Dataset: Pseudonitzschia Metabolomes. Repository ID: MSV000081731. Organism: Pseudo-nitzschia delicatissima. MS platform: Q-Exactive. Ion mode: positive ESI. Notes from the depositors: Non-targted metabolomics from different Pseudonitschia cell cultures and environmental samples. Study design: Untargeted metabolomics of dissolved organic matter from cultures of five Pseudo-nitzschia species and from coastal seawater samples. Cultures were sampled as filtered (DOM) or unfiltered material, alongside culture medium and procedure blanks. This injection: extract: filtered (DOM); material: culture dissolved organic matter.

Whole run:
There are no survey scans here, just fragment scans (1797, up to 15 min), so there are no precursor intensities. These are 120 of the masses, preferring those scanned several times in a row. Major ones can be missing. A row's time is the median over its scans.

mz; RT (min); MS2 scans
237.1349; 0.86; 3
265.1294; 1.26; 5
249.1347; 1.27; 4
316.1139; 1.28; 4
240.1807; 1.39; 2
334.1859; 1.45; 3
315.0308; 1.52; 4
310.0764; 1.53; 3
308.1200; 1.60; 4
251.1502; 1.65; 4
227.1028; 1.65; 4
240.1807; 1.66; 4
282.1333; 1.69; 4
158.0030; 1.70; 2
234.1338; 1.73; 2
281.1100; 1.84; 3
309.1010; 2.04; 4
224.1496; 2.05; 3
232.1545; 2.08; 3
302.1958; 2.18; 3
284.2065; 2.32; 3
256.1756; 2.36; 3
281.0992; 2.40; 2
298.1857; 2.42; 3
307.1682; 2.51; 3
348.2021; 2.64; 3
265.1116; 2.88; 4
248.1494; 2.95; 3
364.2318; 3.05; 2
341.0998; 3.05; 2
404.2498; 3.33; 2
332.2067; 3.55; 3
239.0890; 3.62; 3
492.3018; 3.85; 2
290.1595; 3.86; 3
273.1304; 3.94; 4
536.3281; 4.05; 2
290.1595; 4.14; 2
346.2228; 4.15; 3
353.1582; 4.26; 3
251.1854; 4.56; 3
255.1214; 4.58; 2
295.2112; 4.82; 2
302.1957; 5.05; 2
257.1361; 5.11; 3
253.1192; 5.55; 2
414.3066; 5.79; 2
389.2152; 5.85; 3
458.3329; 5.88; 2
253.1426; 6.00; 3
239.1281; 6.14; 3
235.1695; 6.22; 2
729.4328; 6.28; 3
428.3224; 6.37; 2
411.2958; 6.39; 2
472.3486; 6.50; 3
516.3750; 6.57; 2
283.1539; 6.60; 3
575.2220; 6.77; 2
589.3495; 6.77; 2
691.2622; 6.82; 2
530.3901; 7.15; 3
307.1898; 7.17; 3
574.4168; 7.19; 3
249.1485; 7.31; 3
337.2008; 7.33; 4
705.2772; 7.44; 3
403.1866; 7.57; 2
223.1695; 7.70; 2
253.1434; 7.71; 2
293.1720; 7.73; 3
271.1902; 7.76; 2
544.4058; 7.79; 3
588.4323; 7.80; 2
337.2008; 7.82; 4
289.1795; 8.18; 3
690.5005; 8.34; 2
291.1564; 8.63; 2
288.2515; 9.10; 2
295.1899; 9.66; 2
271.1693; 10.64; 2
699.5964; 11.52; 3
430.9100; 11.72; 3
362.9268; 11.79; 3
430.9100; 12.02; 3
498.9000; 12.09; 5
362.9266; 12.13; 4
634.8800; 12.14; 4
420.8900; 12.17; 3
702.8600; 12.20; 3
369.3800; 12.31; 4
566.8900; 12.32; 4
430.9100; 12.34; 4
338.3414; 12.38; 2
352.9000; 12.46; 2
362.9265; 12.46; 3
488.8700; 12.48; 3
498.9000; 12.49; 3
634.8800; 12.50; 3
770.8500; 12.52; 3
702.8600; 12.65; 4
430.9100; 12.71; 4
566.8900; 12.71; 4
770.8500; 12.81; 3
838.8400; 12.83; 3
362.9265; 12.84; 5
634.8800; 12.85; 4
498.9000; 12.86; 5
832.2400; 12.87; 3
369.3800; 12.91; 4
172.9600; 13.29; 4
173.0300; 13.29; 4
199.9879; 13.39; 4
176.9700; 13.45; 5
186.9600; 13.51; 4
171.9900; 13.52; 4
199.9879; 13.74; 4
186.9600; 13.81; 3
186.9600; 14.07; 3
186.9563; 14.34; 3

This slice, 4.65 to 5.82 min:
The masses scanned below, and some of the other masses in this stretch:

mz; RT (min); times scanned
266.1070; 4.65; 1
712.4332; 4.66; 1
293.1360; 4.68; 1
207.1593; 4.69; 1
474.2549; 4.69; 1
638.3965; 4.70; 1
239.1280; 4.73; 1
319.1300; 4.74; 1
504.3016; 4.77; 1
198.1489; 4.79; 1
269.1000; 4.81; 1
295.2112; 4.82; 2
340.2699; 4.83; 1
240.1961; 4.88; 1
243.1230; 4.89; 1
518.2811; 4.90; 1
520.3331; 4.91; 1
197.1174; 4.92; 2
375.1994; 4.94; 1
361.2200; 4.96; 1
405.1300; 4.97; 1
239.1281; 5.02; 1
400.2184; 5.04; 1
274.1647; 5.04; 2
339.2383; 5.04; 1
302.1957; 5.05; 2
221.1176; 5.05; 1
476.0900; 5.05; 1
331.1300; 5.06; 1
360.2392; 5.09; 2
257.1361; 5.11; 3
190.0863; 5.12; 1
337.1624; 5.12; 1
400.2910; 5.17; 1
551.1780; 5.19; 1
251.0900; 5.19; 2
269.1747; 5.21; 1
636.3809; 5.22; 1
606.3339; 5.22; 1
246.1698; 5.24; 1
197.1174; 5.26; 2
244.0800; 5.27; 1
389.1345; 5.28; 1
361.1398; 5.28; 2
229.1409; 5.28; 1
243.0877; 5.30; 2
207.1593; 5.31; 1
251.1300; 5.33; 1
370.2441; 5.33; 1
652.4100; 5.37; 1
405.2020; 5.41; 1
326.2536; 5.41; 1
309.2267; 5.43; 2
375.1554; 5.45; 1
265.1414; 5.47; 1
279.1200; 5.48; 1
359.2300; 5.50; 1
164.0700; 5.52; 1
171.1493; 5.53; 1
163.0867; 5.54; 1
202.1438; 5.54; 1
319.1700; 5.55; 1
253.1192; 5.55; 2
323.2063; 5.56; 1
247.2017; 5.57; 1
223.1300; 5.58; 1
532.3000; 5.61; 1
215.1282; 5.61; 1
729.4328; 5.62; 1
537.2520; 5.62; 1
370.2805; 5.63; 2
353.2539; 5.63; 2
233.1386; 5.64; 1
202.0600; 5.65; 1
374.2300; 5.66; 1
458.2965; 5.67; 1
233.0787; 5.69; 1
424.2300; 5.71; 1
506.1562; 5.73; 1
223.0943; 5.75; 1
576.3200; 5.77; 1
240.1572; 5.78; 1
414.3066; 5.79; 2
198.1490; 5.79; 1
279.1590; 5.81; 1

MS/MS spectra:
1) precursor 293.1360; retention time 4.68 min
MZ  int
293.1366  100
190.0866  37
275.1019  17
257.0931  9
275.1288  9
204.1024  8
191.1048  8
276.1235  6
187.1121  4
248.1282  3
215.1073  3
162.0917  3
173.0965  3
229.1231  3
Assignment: C14H22NaO5+; most likely C14H22O5 as [M+Na]+. No structure assigned.

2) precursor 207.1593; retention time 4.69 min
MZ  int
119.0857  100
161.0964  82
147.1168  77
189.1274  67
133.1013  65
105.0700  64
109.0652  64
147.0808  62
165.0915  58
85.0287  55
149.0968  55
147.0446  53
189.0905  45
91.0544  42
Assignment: C10H23O4+; most likely C10H22O4 as [M+H]+. No structure assigned.

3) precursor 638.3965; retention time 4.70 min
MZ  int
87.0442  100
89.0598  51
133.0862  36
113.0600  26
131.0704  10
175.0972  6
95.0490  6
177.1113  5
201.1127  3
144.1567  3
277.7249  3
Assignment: Ion formula probably C27H60NO15+.
Annotated peaks:
175.0972 C8H15O4+
133.0862 C6H13O3+
131.0704 C6H11O3+
113.0600 C6H9O2+
95.0490 C6H7O+
89.0598 C4H9O2+
87.0442 C4H7O2+

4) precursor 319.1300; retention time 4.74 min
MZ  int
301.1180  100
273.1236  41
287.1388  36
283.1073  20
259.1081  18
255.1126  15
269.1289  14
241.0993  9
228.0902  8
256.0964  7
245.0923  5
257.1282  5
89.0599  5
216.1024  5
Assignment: C16H19N2O5+; most likely C16H18N2O5 as [M+H]+. No structure assigned. A better scan would help confirm this.
Annotated peaks:
301.1180 C16H17N2O4+ (H2O lost)
283.1073 C16H15N2O3+ (2 H2O lost)
273.1236 C15H17N2O3+ (CH2O2 lost)
259.1081 C14H15N2O3+ (C2H4O2 lost)
257.1282 C15H17N2O2+ (CH2O3 lost)
256.0964 C15H14NO3+ (CH5NO2 lost)
255.1126 C15H15N2O2+ (CH2O2 + H2O lost)
245.0923 C13H13N2O3+ (C3H6O2 lost)
216.1024 C13H14NO2+
89.0599 C4H9O2+

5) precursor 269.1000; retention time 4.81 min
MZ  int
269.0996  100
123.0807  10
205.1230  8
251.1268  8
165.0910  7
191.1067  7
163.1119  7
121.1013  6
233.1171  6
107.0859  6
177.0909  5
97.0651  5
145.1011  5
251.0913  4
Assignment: Ion formula probably C17H17OS+. This spectrum alone may not be enough to confirm it.

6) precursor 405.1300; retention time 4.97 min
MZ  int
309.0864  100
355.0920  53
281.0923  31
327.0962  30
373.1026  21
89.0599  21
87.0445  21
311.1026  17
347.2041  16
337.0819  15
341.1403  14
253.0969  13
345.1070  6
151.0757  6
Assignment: Ion formula probably C19H21N2O8+. This ion alone may not settle the call.
Annotated peaks:
373.1026 C18H17N2O7+ (CH4O lost)
355.0920 C18H15N2O6+
337.0819 C18H13N2O5+
327.0962 C14H17NO8+•
311.1026 C17H15N2O4+ (C2H6O4 lost)
309.0864 C17H13N2O4+
281.0923 C16H13N2O3+
253.0969 C15H13N2O2+
151.0757 C9H11O2+
89.0599 C4H9O2+
87.0445 C4H7O2+

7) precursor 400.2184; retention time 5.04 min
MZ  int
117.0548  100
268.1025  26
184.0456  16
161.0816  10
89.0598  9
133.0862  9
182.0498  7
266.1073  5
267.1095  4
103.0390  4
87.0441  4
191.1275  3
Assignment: Ion formula probably C16H34NO10+. A better scan would help confirm this.
Annotated peaks:
268.1025 C9H18NO8+
184.0456 C4H10NO7+
161.0816 C7H13O4+
133.0862 C6H13O3+
117.0548 C5H9O3+
89.0598 C4H9O2+

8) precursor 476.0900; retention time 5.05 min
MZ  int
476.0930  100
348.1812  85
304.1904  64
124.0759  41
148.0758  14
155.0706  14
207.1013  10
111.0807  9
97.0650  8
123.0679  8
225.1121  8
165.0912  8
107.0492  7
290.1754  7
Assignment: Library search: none. Formula: undetermined. By mass alone: 155.0706 C8H11O3+, 124.0759 C7H10NO+, 111.0807 C7H11O+, 107.0492 C7H7O+, 97.0650 C6H9O+.

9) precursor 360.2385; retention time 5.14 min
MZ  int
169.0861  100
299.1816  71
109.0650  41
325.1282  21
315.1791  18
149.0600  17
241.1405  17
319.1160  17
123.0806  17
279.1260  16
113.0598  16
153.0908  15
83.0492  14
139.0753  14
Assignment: Ion formula probably C18H34NO6+.
Annotated peaks:
169.0861 C9H13O3+
153.0908 C9H13O2+
149.0600 C9H9O2+
139.0753 C8H11O2+
123.0806 C8H11O+
113.0598 C6H9O2+
109.0650 C7H9O+
83.0492 C5H7O+

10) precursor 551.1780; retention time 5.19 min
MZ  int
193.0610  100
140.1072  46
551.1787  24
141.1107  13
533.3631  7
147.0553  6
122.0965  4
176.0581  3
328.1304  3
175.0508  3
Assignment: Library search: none. Tentative formulas, best first: C27H27N4O9+ 0.10. By mass alone: 140.1072 C8H14NO+.

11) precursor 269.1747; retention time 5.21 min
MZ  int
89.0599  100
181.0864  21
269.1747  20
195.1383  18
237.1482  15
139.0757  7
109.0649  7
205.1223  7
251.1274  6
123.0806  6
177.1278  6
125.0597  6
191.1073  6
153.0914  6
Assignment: C15H25O4+; most likely C15H24O4 as [M+H]+. No structure assigned.
Annotated peaks:
269.1747 C15H25O4+ (precursor)
237.1482 C14H21O3+ (CH4O lost)
205.1223 C13H17O2+
195.1383 C12H19O2+ (C3H6O2 lost)
191.1073 C12H15O2+
181.0864 C10H13O3+ (C5H12O lost)
177.1278 C12H17O+ (C3H8O3 lost)
153.0914 C9H13O2+
139.0757 C8H11O2+
125.0597 C7H9O2+
123.0806 C8H11O+
109.0649 C7H9O+

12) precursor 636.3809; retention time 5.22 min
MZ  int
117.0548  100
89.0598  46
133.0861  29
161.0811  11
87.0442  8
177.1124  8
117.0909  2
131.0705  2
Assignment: [M+NH4]+ of C27H54O15, probably COC(=O)COCCOCCOCCOCCOCCOCCOCCOCCOCCOCCOCCOCCO. Class: Carboxylic acids and derivatives.
Annotated peaks:
177.1124 C8H17O4+ (*CCOCCOCCOCCO)
161.0811 C7H13O4+
133.0861 C6H13O3+ (*CCOCCOCCO)
117.0548 C5H9O3+
89.0598 C4H9O2+ (*CCOCCO)
87.0442 C4H7O2+
Chance of each structure for C27H54O15 [M+NH4]+:
COC(=O)COCCOCCOCCOCCOCCOCCOCCOCCOCCOCCOCCOCCO (0.74)
O=C(O)CCOCCOCCOCCOCCOCCOCCOCCOCCOCCOCCOCCOCCO (0.06)
something else (0.20)

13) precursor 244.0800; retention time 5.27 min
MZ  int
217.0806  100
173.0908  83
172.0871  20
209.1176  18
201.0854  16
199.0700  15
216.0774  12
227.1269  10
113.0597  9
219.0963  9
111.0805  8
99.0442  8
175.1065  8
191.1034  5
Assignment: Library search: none. Formula: undetermined. By mass alone: 113.0597 C6H9O2+, 111.0805 C7H11O+, 99.0442 C5H7O2+.

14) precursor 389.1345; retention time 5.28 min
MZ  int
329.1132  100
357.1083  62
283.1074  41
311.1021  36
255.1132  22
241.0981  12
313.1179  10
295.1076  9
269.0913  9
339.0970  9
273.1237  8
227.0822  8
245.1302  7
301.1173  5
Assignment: C19H21N2O7+; most likely C19H20N2O7 as [M+H]+. No structure assigned.
Annotated peaks:
357.1083 C18H17N2O6+ (CH4O lost)
339.0970 C18H15N2O5+
329.1132 C17H17N2O5+ (C2H4O2 lost)
313.1179 C17H17N2O4+ (C2H4O3 lost)
311.1021 C17H15N2O4+ (C2H6O3 lost)
295.1076 C17H15N2O3+ (C2H6O4 lost)
283.1074 C16H15N2O3+
273.1237 C15H17N2O3+
269.0913 C15H13N2O3+
255.1132 C15H15N2O2+
241.0981 C14H13N2O2+
227.0822 C13H11N2O2+

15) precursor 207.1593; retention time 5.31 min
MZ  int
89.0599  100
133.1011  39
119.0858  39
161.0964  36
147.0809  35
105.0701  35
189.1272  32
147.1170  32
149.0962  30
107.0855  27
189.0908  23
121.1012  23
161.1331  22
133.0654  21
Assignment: [M+H]+ of C10H22O4; a weak lead is Triethylene glycol monobutyl ether, CCCCOCCOCCOCCO or something close to it.

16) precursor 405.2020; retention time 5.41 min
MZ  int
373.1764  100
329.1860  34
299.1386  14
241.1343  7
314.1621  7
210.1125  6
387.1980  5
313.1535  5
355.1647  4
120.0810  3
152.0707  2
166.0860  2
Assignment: C21H29N2O6+; most likely C21H28N2O6 as [M+H]+. No structure assigned.
Annotated peaks:
373.1764 C20H25N2O5+ (CH4O lost)
329.1860 C19H25N2O3+ (C2H4O3 lost)
299.1386 C17H19N2O3+
241.1343 C15H17N2O+
210.1125 C11H16NO3+

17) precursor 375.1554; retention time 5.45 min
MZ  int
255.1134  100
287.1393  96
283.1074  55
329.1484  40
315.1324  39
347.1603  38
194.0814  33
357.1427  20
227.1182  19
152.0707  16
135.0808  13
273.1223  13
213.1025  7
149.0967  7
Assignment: C19H23N2O6+; most likely C19H22N2O6 as [M+H]+. No structure assigned.
Annotated peaks:
347.1603 C18H23N2O5+ (CO lost)
287.1393 C16H19N2O3+ (C3H4O3 lost)
283.1074 C16H15N2O3+ (C3H8O3 lost)
255.1134 C15H15N2O2+
227.1182 C14H15N2O+
213.1025 C13H13N2O+
194.0814 C10H12NO3+
152.0707 C8H10NO2+
149.0967 C10H13O+
135.0808 C9H11O+
Chance of each structure for C19H22N2O6 [M+H]+:
COC(=O)CCc1c(C=O)[nH]c(C=C2NC(=O)C(CCC(=O)O)=C2C)c1C (in silico) (0.08)
Cc1c(C=O)[nH]c(Cc2[nH]c(C=O)c(C)c2CCC(=O)O)c1CCC(=O)O (0.04)
COC(=O)CCc1c(C=C2NC(=O)C(C)=C2CCC(=O)O)[nH]c(C=O)c1C (in silico) (0.03)
COC(=O)CCC1=C(C)C(=O)NC1=Cc1[nH]c(C=O)c(C)c1CCC(=O)O (in silico) (0.03)
something else (0.82)

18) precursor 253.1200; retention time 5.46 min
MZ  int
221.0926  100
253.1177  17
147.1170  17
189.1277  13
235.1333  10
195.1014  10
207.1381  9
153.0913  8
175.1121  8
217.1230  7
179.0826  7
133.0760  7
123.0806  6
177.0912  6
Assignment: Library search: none. Formula: undetermined. By mass alone: 147.1170 C11H15+, 133.0760 C8H9N2+, 123.0806 C8H11O+.

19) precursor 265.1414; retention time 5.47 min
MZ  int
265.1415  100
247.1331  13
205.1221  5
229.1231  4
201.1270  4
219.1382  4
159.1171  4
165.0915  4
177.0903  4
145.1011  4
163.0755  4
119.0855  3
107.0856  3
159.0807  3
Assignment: C13H22NaO4+; most likely C13H22O4 as [M+Na]+. No structure assigned. This ion alone may not settle the call.
Annotated peaks:
265.1415 C13H22NaO4+ (precursor)
205.1221 C13H17O2+
177.0903 C11H13O2+
165.0915 C10H13O2+
163.0755 C10H11O2+
159.1171 C12H15+
159.0807 C11H11O+
145.1011 C11H13+
119.0855 C9H11+
107.0856 C8H11+

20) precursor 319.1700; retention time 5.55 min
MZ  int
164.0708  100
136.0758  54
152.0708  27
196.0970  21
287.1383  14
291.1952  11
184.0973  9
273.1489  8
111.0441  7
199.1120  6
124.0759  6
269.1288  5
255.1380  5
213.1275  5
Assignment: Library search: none. Formula: undetermined. By mass alone: 124.0759 C7H10NO+, 111.0441 C6H7O2+.

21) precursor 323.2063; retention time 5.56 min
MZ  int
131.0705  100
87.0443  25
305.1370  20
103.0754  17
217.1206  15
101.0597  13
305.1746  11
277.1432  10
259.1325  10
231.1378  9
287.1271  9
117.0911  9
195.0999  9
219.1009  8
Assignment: Ion formula probably C15H31O7+. This ion alone may not settle the call.
Annotated peaks:
131.0705 C6H11O3+
117.0911 C6H13O2+
103.0754 C5H11O2+
101.0597 C5H9O2+
87.0443 C4H7O2+

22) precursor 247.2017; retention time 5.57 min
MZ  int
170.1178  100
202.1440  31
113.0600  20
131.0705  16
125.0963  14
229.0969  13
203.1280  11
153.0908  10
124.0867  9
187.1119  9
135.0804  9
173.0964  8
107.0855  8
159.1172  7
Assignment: Ion formula probably C12H27N2O3+.
Annotated peaks:
202.1440 C10H20NO3+ (C2H7N lost)
170.1178 C9H16NO2+
135.0804 C9H11O+
131.0705 C6H11O3+
125.0963 C8H13O+
113.0600 C6H9O2+
107.0855 C8H11+

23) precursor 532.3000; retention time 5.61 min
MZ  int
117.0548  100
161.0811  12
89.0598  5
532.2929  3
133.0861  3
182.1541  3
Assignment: [M+NH4]+ of C22H42O13; a weak lead is COC(=O)COCCOCCOCCOCCOCCOCCOCCOCCOCC(=O)OC or something close to it. Class: Carboxylic acids and derivatives.
Annotated peaks:
532.2929 C22H46NO13+ (precursor)
161.0811 C7H13O4+
117.0548 C5H9O3+
89.0598 C4H9O2+
Chance of each structure for C22H42O13 [M+NH4]+:
COC(=O)COCCOCCOCCOCCOCCOCCOCCOCCOCC(=O)OC (0.42)
O=C(O)CCOCCOCCOCCOCCOCCOCCOCCOCCOCCC(=O)O (0.26)
something else (0.32)

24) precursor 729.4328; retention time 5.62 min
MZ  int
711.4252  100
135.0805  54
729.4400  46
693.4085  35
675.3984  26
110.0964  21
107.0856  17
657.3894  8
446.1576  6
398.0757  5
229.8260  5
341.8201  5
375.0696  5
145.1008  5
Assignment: C40H61N2O10+; most likely C40H60N2O10 as [M+H]+. No structure assigned. A better scan would help confirm this.
Annotated peaks:
729.4400 C40H61N2O10+ (precursor)
711.4252 C40H59N2O9+ (H2O lost)
657.3894 C40H53N2O6+
145.1008 C11H13+
135.0805 C9H11O+
110.0964 C7H12N+
107.0856 C8H11+

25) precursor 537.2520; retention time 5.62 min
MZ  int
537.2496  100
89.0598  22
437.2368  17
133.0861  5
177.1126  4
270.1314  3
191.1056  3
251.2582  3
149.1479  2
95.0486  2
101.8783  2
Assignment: [M+Na]+ of C22H42O13; a weak lead is COC(=O)COCCOCCOCCOCCOCCOCCOCCOCCOCC(=O)OC or something close to it. Class: Carboxylic acids and derivatives. This ion alone may not settle the call.
Annotated peaks:
537.2496 C22H42NaO13+ (precursor)
177.1126 C8H17O4+
133.0861 C6H13O3+
95.0486 C6H7O+
89.0598 C4H9O2+

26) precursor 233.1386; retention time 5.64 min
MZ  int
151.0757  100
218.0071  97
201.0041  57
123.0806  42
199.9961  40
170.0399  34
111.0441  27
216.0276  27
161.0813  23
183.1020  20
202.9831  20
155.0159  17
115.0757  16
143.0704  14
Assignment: Ion formula probably C11H21O5+.

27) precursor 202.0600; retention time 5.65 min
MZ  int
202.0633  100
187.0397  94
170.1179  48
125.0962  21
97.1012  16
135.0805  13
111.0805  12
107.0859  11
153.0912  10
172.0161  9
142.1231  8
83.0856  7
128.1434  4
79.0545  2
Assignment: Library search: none. Formula: undetermined. By mass alone: 135.0805 C9H11O+.

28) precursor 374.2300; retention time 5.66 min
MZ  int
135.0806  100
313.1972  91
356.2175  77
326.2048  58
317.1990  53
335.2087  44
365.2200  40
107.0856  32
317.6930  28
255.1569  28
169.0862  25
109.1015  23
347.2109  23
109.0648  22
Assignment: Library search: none. Formula: undetermined. By mass alone: 135.0806 C9H11O+, 109.1015 C8H13+, 109.0648 C7H9O+, 107.0856 C8H11+.

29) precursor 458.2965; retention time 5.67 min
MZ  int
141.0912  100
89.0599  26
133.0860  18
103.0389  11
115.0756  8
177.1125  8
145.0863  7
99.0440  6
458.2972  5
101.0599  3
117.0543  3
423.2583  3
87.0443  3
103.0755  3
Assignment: C20H44NO10+; most likely C20H40O10 as [M+NH4]+. No structure assigned.
Annotated peaks:
458.2972 C20H44NO10+ (precursor)
177.1125 C8H17O4+
145.0863 C7H13O3+
141.0912 C8H13O2+
133.0860 C6H13O3+
115.0756 C6H11O2+
103.0389 C4H7O3+
99.0440 C5H7O2+
89.0599 C4H9O2+

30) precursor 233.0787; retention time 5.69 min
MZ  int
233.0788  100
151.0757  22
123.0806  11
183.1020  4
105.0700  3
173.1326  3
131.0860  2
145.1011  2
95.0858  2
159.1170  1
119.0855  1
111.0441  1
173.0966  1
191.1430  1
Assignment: Ion formula probably C11H14NaO4+.
Annotated peaks:
233.0788 C11H14NaO4+ (precursor)
151.0757 C9H11O2+ (C2H3NaO2 lost)
131.0860 C10H11+
123.0806 C8H11O+
119.0855 C9H11+
111.0441 C6H7O2+
105.0700 C8H9+
95.0858 C7H11+

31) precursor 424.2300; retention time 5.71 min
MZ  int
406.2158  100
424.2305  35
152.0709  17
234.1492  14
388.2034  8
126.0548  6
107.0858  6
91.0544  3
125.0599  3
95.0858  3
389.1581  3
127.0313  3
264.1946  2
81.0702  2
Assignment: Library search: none. Formula: undetermined. By mass alone: 152.0709 C8H10NO2+, 126.0548 C6H8NO2+, 107.0858 C8H11+.

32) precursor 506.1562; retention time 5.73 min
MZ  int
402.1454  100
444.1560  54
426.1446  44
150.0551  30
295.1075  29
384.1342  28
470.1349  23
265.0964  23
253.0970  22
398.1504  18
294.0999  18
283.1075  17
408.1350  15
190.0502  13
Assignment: Likely metal adduct ion.

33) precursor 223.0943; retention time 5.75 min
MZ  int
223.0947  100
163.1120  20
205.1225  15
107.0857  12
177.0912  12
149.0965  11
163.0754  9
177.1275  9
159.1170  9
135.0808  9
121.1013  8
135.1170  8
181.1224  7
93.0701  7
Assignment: Ion formula probably C10H16NaO4+.
Annotated peaks:
223.0947 C10H16NaO4+ (precursor)
163.0754 C10H11O2+
149.0965 C10H13O+
135.0808 C9H11O+
121.1013 C9H13+
107.0857 C8H11+
93.0701 C7H9+

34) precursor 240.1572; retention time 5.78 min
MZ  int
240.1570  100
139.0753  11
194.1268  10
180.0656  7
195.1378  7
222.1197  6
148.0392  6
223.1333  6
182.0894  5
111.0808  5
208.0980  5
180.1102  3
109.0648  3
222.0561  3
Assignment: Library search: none. Formula: undetermined.

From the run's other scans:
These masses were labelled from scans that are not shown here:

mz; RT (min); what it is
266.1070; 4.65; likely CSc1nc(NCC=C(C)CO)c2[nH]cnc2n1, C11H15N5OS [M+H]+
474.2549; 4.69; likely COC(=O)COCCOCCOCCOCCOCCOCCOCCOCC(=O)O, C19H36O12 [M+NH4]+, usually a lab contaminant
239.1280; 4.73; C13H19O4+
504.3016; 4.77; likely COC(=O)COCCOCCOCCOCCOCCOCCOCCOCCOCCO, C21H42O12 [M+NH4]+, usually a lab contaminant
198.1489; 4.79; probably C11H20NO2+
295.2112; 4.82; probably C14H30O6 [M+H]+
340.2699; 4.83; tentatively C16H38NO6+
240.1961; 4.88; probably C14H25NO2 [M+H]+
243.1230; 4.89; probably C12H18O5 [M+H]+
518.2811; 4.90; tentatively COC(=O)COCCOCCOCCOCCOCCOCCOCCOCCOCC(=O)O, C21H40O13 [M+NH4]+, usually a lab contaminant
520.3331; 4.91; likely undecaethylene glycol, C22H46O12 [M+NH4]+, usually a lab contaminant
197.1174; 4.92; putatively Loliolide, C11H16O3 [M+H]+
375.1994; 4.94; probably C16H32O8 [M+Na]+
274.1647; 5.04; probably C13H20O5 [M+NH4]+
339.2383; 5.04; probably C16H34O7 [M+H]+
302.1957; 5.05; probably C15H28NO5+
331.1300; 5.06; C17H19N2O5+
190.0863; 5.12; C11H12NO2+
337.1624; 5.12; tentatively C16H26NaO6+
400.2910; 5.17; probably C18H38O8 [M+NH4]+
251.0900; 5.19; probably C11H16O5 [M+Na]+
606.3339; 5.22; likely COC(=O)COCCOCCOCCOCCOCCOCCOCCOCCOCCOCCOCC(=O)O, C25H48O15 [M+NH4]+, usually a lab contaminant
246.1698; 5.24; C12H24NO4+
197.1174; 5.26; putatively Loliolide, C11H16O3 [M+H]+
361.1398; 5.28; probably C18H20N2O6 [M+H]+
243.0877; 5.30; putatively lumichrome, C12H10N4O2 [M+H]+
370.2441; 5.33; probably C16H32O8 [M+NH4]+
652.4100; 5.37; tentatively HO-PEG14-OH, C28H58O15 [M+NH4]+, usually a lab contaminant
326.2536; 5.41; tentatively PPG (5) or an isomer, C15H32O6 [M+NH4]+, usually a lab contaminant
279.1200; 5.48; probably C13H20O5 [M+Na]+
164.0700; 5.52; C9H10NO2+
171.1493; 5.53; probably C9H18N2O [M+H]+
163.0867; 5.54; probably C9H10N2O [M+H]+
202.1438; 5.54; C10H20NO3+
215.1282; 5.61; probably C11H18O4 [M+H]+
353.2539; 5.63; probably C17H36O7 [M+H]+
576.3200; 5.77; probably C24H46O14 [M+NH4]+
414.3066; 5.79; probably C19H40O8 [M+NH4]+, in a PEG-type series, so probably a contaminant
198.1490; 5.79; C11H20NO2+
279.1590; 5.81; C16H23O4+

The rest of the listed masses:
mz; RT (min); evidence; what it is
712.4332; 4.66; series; likely a PEG-type polymer or detergent, in a series 44.026 Da apart in neutral mass
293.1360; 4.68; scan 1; probably C14H22O5 [M+Na]+
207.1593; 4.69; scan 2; probably C10H22O4 [M+H]+
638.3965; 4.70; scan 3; tentatively C27H60NO15+
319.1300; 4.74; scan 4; probably C16H18N2O5 [M+H]+
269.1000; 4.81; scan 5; tentatively C17H17OS+
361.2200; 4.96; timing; probably [M+Na]+ of the molecule that gives 339.2383 (C16H34O7)
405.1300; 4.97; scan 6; tentatively C19H21N2O8+
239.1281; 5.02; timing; probably [M+H-H2O]+ of the molecule that gives 274.1647 (C13H20O5)
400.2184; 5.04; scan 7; tentatively C16H34NO10+
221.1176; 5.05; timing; probably [M+H-2H2O]+ of the molecule that gives 274.1647 (C13H20O5)
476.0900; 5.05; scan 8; no label
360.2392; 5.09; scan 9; tentatively C18H34NO6+
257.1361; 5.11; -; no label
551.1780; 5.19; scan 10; no label
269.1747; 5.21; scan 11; probably C15H24O4 [M+H]+
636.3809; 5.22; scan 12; likely COC(=O)COCCOCCOCCOCCOCCOCCOCCOCCOCCOCCOCCOCCO, C27H54O15 [M+NH4]+, usually a lab contaminant
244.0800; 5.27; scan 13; no label
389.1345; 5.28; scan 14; probably C19H20N2O7 [M+H]+
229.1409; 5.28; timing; probably [M+Na]+ of the molecule that gives 207.1593 (tentatively Triethylene glycol monobutyl ether or an isomer), usually a lab contaminant
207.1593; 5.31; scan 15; tentatively Triethylene glycol monobutyl ether or an isomer, C10H22O4 [M+H]+, usually a lab contaminant
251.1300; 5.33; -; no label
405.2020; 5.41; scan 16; probably C21H28N2O6 [M+H]+
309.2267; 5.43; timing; probably [M+H]+ of the molecule that gives 326.2536 (tentatively PPG (5) or an isomer), usually a lab contaminant
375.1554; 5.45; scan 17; probably C19H22N2O6 [M+H]+
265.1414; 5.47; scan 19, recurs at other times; probably C13H22O4 [M+Na]+ (perhaps background, or a peak's tail)
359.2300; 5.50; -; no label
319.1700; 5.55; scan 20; no label
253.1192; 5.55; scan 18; no label
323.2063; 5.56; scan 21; tentatively C15H31O7+
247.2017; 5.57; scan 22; tentatively C12H27N2O3+
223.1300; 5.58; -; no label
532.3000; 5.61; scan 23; tentatively COC(=O)COCCOCCOCCOCCOCCOCCOCCOCCOCC(=O)OC or an isomer, C22H42O13 [M+NH4]+, usually a lab contaminant
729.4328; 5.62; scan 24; probably C40H60N2O10 [M+H]+
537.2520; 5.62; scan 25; tentatively COC(=O)COCCOCCOCCOCCOCCOCCOCCOCCOCC(=O)OC or an isomer, C22H42O13 [M+Na]+, usually a lab contaminant
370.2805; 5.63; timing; probably [M+NH4]+ of the molecule that gives 353.2539 (C17H36O7)
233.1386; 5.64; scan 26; tentatively C11H21O5+
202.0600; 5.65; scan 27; no label
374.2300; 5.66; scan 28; no label
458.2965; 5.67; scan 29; probably C20H40O10 [M+NH4]+
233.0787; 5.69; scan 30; tentatively C11H14NaO4+
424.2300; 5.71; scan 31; no label
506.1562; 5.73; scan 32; probably a metal adduct ion
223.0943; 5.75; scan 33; tentatively C10H16NaO4+
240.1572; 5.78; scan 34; no label

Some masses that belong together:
- At 5.04 min, 3 masses probably come from one molecule, C13H20O5: 274.1647 [M+NH4]+, 239.1281 [M+H-H2O]+ and 221.1176 [M+H-2H2O]+.
- At 5.04 min, 2 masses probably come from one molecule, C16H34O7: 339.2383 [M+H]+ and 361.2200 [M+Na]+.
- At 5.31 min, 2 masses probably come from one molecule, tentatively Triethylene glycol monobutyl ether or an isomer (C10H22O4), usually a lab contaminant: 207.1593 [M+H]+ and 229.1409 [M+Na]+.
- At 5.41 min, 2 masses probably come from one molecule, tentatively PPG (5) or an isomer (C15H32O6), usually a lab contaminant: 326.2536 [M+NH4]+ and 309.2267 [M+H]+.
- At 5.63 min, 2 masses probably come from one molecule, C17H36O7: 353.2539 [M+H]+ and 370.2805 [M+NH4]+.